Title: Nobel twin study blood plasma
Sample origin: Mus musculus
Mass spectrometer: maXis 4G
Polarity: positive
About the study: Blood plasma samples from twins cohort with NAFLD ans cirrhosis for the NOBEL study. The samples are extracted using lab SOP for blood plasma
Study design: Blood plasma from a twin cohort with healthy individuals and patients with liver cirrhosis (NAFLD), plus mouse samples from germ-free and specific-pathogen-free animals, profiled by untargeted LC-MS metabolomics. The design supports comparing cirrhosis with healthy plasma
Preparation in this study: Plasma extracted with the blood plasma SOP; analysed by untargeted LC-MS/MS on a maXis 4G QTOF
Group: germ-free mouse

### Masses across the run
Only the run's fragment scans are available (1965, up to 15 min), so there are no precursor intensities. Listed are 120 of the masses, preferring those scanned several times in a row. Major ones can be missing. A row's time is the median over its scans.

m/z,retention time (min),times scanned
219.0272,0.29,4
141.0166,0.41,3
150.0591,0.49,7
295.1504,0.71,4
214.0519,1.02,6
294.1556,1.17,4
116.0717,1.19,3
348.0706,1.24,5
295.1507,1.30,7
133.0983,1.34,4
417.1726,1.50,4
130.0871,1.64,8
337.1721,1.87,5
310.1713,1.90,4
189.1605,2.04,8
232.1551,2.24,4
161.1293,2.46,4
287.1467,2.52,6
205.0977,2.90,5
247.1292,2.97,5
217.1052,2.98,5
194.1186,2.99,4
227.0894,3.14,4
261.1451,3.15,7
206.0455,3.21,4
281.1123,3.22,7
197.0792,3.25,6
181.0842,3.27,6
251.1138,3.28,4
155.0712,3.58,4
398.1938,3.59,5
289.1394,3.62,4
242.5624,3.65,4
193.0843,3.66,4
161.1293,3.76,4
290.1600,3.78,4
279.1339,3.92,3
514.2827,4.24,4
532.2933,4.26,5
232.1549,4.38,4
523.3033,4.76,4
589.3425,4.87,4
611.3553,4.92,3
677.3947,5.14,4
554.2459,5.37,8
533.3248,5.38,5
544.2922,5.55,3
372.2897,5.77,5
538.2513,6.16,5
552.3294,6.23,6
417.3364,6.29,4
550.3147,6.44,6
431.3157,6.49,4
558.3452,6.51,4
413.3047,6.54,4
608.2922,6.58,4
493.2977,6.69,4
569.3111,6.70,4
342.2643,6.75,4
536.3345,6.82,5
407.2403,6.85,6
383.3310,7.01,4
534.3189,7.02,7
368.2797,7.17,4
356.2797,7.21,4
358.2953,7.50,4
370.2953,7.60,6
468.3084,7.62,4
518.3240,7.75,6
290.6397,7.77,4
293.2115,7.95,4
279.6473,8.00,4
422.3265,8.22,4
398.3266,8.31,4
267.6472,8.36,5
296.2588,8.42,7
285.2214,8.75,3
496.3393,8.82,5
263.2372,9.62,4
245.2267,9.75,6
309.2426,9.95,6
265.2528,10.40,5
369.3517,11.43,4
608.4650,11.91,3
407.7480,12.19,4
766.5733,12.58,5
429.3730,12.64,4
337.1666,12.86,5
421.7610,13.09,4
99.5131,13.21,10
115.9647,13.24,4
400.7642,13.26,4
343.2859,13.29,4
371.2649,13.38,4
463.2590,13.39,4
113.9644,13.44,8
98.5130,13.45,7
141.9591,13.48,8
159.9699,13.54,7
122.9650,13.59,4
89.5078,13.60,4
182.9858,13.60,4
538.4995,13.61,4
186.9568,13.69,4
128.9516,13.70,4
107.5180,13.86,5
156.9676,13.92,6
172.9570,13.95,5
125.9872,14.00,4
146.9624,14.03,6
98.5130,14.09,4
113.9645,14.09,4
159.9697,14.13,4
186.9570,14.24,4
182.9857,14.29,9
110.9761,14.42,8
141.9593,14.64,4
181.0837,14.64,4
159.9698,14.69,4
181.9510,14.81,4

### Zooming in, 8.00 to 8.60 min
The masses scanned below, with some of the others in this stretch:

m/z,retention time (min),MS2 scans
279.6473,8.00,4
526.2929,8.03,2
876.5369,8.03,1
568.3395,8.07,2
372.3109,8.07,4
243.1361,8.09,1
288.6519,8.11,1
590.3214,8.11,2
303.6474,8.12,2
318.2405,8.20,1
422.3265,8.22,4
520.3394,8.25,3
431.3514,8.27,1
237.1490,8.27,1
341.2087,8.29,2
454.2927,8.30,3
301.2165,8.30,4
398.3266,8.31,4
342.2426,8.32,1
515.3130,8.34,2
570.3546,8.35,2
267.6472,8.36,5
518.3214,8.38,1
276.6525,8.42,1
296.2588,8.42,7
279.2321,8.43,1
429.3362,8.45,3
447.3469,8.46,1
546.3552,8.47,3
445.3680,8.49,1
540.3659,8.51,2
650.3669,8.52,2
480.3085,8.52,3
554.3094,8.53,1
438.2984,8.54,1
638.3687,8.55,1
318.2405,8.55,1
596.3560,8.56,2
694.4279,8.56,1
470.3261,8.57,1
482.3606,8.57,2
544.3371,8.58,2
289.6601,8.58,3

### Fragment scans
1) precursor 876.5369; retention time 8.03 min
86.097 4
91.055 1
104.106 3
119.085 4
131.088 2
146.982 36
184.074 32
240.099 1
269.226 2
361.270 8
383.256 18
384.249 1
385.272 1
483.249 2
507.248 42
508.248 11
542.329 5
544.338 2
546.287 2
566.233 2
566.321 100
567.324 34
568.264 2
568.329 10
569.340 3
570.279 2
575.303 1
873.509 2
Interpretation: Tentatively the lipid PC 40:9;O3 (C48H78NO11P, [M+H]+).
Peak formulas, by exact mass: 86.097 C5H12N+; 184.074 C5H15NO4P+; 383.256 C18H40O6P+; 542.329 C28H49NO7P+

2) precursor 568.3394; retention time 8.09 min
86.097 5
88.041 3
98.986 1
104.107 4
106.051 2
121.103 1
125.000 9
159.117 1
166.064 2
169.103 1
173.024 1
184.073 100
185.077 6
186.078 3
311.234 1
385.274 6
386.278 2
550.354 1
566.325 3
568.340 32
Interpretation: Fragments are those of a lysophosphatidylcholine. Mass fits LPC 22:6, C30H50NO7P, as [M+H]+.
Peak formulas, by exact mass: 86.097 C5H12N+; 104.107 C5H14NO+; 125.000 C2H6O4P+; 184.073 C5H15NO4P+; 385.274 C18H42O6P+; 568.340 C30H51NO7P+ (precursor)

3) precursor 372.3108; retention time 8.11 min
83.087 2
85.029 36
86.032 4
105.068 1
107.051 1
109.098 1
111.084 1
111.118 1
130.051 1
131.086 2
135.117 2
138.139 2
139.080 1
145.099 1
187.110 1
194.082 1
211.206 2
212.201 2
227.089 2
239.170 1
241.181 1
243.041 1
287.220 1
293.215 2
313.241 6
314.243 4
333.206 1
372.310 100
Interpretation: Composition C21H42NO4+; not identified further.
Peak formulas, by exact mass: 85.029 C4H5O2+; 131.086 C10H11+; 135.117 C10H15+; 212.201 C13H26NO+; 372.310 C21H42NO4+ (precursor)

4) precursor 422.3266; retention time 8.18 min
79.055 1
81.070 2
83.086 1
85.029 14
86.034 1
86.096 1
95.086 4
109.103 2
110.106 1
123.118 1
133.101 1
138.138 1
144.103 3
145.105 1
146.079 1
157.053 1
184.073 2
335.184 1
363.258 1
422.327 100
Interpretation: Composition C25H44NO4+; not identified further. Class: Fatty Acyls.
Peak formulas, by exact mass: 79.055 C6H7+; 81.070 C6H9+; 83.086 C6H11+; 85.029 C4H5O2+; 86.096 C5H12N+; 95.086 C7H11+; 123.118 C9H15+; 133.101 C10H13+; 144.103 C7H14NO2+; 422.327 C25H44NO4+ (precursor)

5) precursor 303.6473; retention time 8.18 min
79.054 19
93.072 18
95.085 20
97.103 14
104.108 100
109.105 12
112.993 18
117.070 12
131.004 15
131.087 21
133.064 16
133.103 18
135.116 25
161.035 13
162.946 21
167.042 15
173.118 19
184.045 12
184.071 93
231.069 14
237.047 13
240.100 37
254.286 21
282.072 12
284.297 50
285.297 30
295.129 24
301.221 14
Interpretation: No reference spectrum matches. Formula: undetermined. Fragments with one fitting formula: 95.085 C7H11+, 79.054 C6H7+.

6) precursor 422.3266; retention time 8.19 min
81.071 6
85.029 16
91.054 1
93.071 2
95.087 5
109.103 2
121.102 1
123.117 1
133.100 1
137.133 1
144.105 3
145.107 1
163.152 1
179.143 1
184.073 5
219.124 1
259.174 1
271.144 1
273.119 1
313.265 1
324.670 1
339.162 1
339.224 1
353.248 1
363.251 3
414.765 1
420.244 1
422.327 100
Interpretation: Composition C25H44NO4+; not identified further. Class: Fatty Acyls.
Peak formulas, by exact mass: 81.071 C6H9+; 85.029 C4H5O2+; 93.071 C7H9+; 95.087 C7H11+; 109.103 C8H13+; 121.102 C9H13+; 123.117 C9H15+; 137.133 C10H17+; 179.143 C12H19O+; 422.327 C25H44NO4+ (precursor)

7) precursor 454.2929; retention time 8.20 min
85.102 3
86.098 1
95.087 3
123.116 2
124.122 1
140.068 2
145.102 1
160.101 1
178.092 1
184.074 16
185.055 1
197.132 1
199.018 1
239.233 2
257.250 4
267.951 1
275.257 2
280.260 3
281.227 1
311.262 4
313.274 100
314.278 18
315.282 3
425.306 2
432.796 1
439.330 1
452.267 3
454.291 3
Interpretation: Composition C21H45NO7P+; not identified further.
Peak formulas, by exact mass: 184.074 C5H15NO4P+; 313.274 C19H37O3+; 454.291 C21H45NO7P+ (precursor)

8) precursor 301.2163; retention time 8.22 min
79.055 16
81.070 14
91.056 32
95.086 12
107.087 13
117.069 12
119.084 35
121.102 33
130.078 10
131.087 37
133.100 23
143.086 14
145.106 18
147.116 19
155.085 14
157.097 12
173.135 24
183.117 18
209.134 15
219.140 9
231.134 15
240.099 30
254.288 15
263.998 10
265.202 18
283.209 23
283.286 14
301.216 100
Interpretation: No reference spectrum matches. Formula: undetermined. Fragments with one fitting formula: 143.086 C11H11+, 121.102 C9H13+, 107.087 C8H11+, 95.086 C7H11+, 81.070 C6H9+, 79.055 C6H7+.

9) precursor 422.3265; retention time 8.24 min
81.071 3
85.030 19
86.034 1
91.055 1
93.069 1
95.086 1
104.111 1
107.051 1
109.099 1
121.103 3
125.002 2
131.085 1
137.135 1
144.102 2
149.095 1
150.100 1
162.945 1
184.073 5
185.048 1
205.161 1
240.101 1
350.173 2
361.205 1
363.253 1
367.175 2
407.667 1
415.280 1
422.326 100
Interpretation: Level 3: CAR 18:3 | C25H43NO4 | [M+H]+.
Peak formulas, by exact mass: 81.071 C6H9+; 85.030 C4H5O2+; 91.055 C7H7+; 93.069 C7H9+; 95.086 C7H11+; 107.051 C7H7O+; 144.102 C7H14NO2+; 205.161 C14H21O+; 363.253 C22H35O4+ (loss of C3H9N); 422.326 C25H44NO4+ (precursor)

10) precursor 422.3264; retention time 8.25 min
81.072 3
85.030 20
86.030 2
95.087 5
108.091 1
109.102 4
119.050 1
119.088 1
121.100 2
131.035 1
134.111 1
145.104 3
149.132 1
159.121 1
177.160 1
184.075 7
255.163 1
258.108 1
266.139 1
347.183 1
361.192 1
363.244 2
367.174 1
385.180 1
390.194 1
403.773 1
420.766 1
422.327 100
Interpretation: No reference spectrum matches. Formula: undetermined. Fragments with one fitting formula: 109.102 C8H13+, 85.030 C4H5O2+.

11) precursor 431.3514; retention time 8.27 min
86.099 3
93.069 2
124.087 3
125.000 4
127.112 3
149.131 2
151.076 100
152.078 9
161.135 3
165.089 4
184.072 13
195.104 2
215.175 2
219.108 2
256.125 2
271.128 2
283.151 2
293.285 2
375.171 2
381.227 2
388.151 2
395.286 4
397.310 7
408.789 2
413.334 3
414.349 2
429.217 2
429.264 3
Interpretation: Tentative composition C28H47O3+.
Peak formulas, by exact mass: 151.076 C9H11O2+; 397.310 C27H41O2+

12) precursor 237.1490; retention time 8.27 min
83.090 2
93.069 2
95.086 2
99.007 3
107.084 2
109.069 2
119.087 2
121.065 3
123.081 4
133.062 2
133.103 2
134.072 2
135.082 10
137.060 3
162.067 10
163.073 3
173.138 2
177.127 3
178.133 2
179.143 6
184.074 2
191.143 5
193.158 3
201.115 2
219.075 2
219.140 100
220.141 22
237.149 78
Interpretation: Composition C14H21O3+; not identified further.
Peak formulas, by exact mass: 135.082 C9H11O+; 179.143 C12H19O+ (loss of C2H2O2); 191.143 C13H19O+ (loss of CH2O2); 219.140 C14H19O2+ (loss of H2O); 237.149 C14H21O3+ (precursor)

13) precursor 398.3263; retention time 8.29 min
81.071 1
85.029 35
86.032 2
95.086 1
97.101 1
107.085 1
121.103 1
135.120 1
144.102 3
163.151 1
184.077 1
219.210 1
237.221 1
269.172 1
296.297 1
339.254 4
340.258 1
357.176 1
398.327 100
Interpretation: Composition C23H44NO4+; not identified further. Class: Fatty Acyls.
Peak formulas, by exact mass: 85.029 C4H5O2+; 144.102 C7H14NO2+; 339.254 C20H35O4+ (loss of C3H9N); 398.327 C23H44NO4+ (precursor)

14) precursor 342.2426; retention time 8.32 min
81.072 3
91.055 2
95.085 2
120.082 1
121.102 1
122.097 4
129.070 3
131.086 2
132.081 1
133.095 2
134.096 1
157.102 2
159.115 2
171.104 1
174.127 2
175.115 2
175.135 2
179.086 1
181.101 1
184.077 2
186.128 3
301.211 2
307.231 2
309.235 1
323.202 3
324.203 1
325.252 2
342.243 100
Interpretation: Composition C22H32NO2+; not identified further.

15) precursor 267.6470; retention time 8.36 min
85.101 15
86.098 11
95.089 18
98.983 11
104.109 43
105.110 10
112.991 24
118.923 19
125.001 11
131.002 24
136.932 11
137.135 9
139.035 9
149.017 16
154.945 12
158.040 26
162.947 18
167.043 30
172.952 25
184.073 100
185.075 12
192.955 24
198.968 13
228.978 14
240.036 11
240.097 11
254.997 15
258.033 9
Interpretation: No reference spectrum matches. Formula: undetermined.

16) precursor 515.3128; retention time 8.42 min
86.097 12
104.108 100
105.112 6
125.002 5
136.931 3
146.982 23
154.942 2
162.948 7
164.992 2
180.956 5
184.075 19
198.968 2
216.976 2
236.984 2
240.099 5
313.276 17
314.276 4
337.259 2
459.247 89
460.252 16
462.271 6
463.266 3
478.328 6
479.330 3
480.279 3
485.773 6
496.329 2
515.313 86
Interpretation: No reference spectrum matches. Formula: undetermined. Fragments with one fitting formula: 104.108 C5H14NO+, 86.097 C5H12N+. Possible markers: 104.108 (choline).

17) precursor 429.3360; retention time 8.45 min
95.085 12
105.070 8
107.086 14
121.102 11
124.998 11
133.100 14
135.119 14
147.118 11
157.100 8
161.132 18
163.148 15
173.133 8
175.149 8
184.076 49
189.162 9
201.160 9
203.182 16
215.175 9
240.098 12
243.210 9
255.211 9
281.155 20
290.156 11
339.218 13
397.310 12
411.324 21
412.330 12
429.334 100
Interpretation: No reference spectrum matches. Formula: undetermined. Neutral losses: CH4O to 397.310. Fragments with one fitting formula: 173.133 C13H17+, 147.118 C11H15+, 121.102 C9H13+, 107.086 C8H11+, 105.070 C8H9+.

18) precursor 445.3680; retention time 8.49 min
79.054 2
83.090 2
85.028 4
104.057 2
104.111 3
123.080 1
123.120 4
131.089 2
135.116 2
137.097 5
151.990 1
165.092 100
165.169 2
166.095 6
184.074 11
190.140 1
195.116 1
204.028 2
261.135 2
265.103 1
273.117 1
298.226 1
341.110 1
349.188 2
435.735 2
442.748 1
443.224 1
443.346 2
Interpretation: Tentative composition C29H49O3+. This scan alone may not settle the call.
Peak formulas, by exact mass: 85.028 C4H5O2+; 137.097 C9H13O+; 165.092 C10H13O2+

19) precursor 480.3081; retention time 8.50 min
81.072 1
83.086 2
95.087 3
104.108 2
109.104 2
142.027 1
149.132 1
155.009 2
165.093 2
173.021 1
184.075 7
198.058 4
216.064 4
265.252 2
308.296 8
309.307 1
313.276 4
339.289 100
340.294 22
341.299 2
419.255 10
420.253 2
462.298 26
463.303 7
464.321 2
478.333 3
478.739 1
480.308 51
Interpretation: Composition C23H47NO7P+; not identified further. Class: Glycerophospholipids.
Peak formulas, by exact mass: 184.075 C5H15NO4P+; 308.296 C20H38NO+; 313.276 C19H37O3+; 339.289 C21H39O3+; 480.308 C23H47NO7P+ (precursor)

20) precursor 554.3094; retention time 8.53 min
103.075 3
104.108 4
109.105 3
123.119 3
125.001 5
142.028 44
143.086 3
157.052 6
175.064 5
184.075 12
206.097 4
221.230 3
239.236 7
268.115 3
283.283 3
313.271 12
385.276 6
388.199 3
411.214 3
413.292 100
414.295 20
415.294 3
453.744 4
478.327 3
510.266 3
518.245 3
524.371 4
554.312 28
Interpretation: Composition C25H49NO10P+; not identified further. Class: Glycerophospholipids.
Peak formulas, by exact mass: 104.108 C5H14NO+; 125.001 C2H6O4P+; 142.028 C2H9NO4P+; 206.097 C15H12N+; 413.292 C23H41O6+; 554.312 C25H49NO10P+ (precursor)

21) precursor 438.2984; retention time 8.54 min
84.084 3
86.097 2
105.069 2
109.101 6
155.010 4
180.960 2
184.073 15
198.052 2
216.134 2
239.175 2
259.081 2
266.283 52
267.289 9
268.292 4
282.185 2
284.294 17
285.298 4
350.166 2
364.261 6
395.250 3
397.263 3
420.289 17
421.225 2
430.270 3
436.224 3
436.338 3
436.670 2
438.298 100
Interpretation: Composition C21H45NO6P+; not identified further.

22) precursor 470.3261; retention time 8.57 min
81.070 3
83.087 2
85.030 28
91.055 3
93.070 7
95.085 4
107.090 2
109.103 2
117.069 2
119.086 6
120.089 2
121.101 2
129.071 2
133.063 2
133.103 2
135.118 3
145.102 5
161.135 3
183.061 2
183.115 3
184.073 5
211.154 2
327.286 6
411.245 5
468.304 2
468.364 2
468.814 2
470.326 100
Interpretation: Tentative composition C29H44NO4+.
Peak formulas, by exact mass: 81.070 C6H9+; 85.030 C4H5O2+; 91.055 C7H7+; 93.070 C7H9+; 95.085 C7H11+; 119.086 C9H11+; 121.101 C9H13+; 129.071 C10H9+; 135.118 C10H15+; 145.102 C11H13+; 470.326 C29H44NO4+ (precursor)

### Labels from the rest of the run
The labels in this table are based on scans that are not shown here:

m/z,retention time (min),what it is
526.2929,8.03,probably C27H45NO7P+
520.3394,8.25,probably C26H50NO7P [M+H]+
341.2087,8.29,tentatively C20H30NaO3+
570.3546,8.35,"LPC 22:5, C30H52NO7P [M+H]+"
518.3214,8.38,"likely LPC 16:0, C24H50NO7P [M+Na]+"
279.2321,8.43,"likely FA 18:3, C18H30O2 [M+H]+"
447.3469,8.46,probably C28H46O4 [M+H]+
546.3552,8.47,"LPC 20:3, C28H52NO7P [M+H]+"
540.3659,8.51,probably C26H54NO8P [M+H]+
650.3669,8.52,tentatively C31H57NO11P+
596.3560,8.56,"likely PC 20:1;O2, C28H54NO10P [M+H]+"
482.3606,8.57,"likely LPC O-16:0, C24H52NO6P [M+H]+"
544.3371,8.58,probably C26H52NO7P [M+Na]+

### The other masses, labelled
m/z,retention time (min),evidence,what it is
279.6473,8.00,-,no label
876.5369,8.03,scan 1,"tentatively PC 40:9;O3, C48H78NO11P [M+H]+"
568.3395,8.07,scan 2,"LPC 22:6, C30H50NO7P [M+H]+"
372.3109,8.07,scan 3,C21H42NO4+
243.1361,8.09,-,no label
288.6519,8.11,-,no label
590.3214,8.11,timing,probably [M+Na]+ of the molecule that gives 568.3395 (LPC 22:6)
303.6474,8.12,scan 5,no label
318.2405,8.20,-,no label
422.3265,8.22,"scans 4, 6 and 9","CAR 18:3, C25H43NO4 [M+H]+"
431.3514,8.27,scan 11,tentatively C28H47O3+
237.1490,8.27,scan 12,C14H21O3+
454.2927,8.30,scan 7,C21H45NO7P+
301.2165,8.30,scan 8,no label
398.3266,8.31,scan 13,C23H44NO4+
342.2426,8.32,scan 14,probably C22H32NO2+
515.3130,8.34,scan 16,no label
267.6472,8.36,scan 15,no label
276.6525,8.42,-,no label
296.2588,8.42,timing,probably [M+NH4]+ of the molecule that gives 279.2321 (likely FA 18:3)
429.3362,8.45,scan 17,no label
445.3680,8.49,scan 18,tentatively C29H49O3+
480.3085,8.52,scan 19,C23H47NO7P+
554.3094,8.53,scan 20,C25H49NO10P+
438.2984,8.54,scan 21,probably C21H45NO6P+
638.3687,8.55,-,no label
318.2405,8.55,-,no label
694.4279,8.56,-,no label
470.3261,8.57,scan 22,tentatively C29H44NO4+
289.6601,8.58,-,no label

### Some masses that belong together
- At 8.07 min, 2 masses probably come from one molecule, LPC 22:6 (C30H50NO7P): 568.3395 [M+H]+ and 590.3214 [M+Na]+.
- At 8.43 min, 2 masses probably come from one molecule, likely FA 18:3 (C18H30O2): 279.2321 [M+H]+ and 296.2588 [M+NH4]+.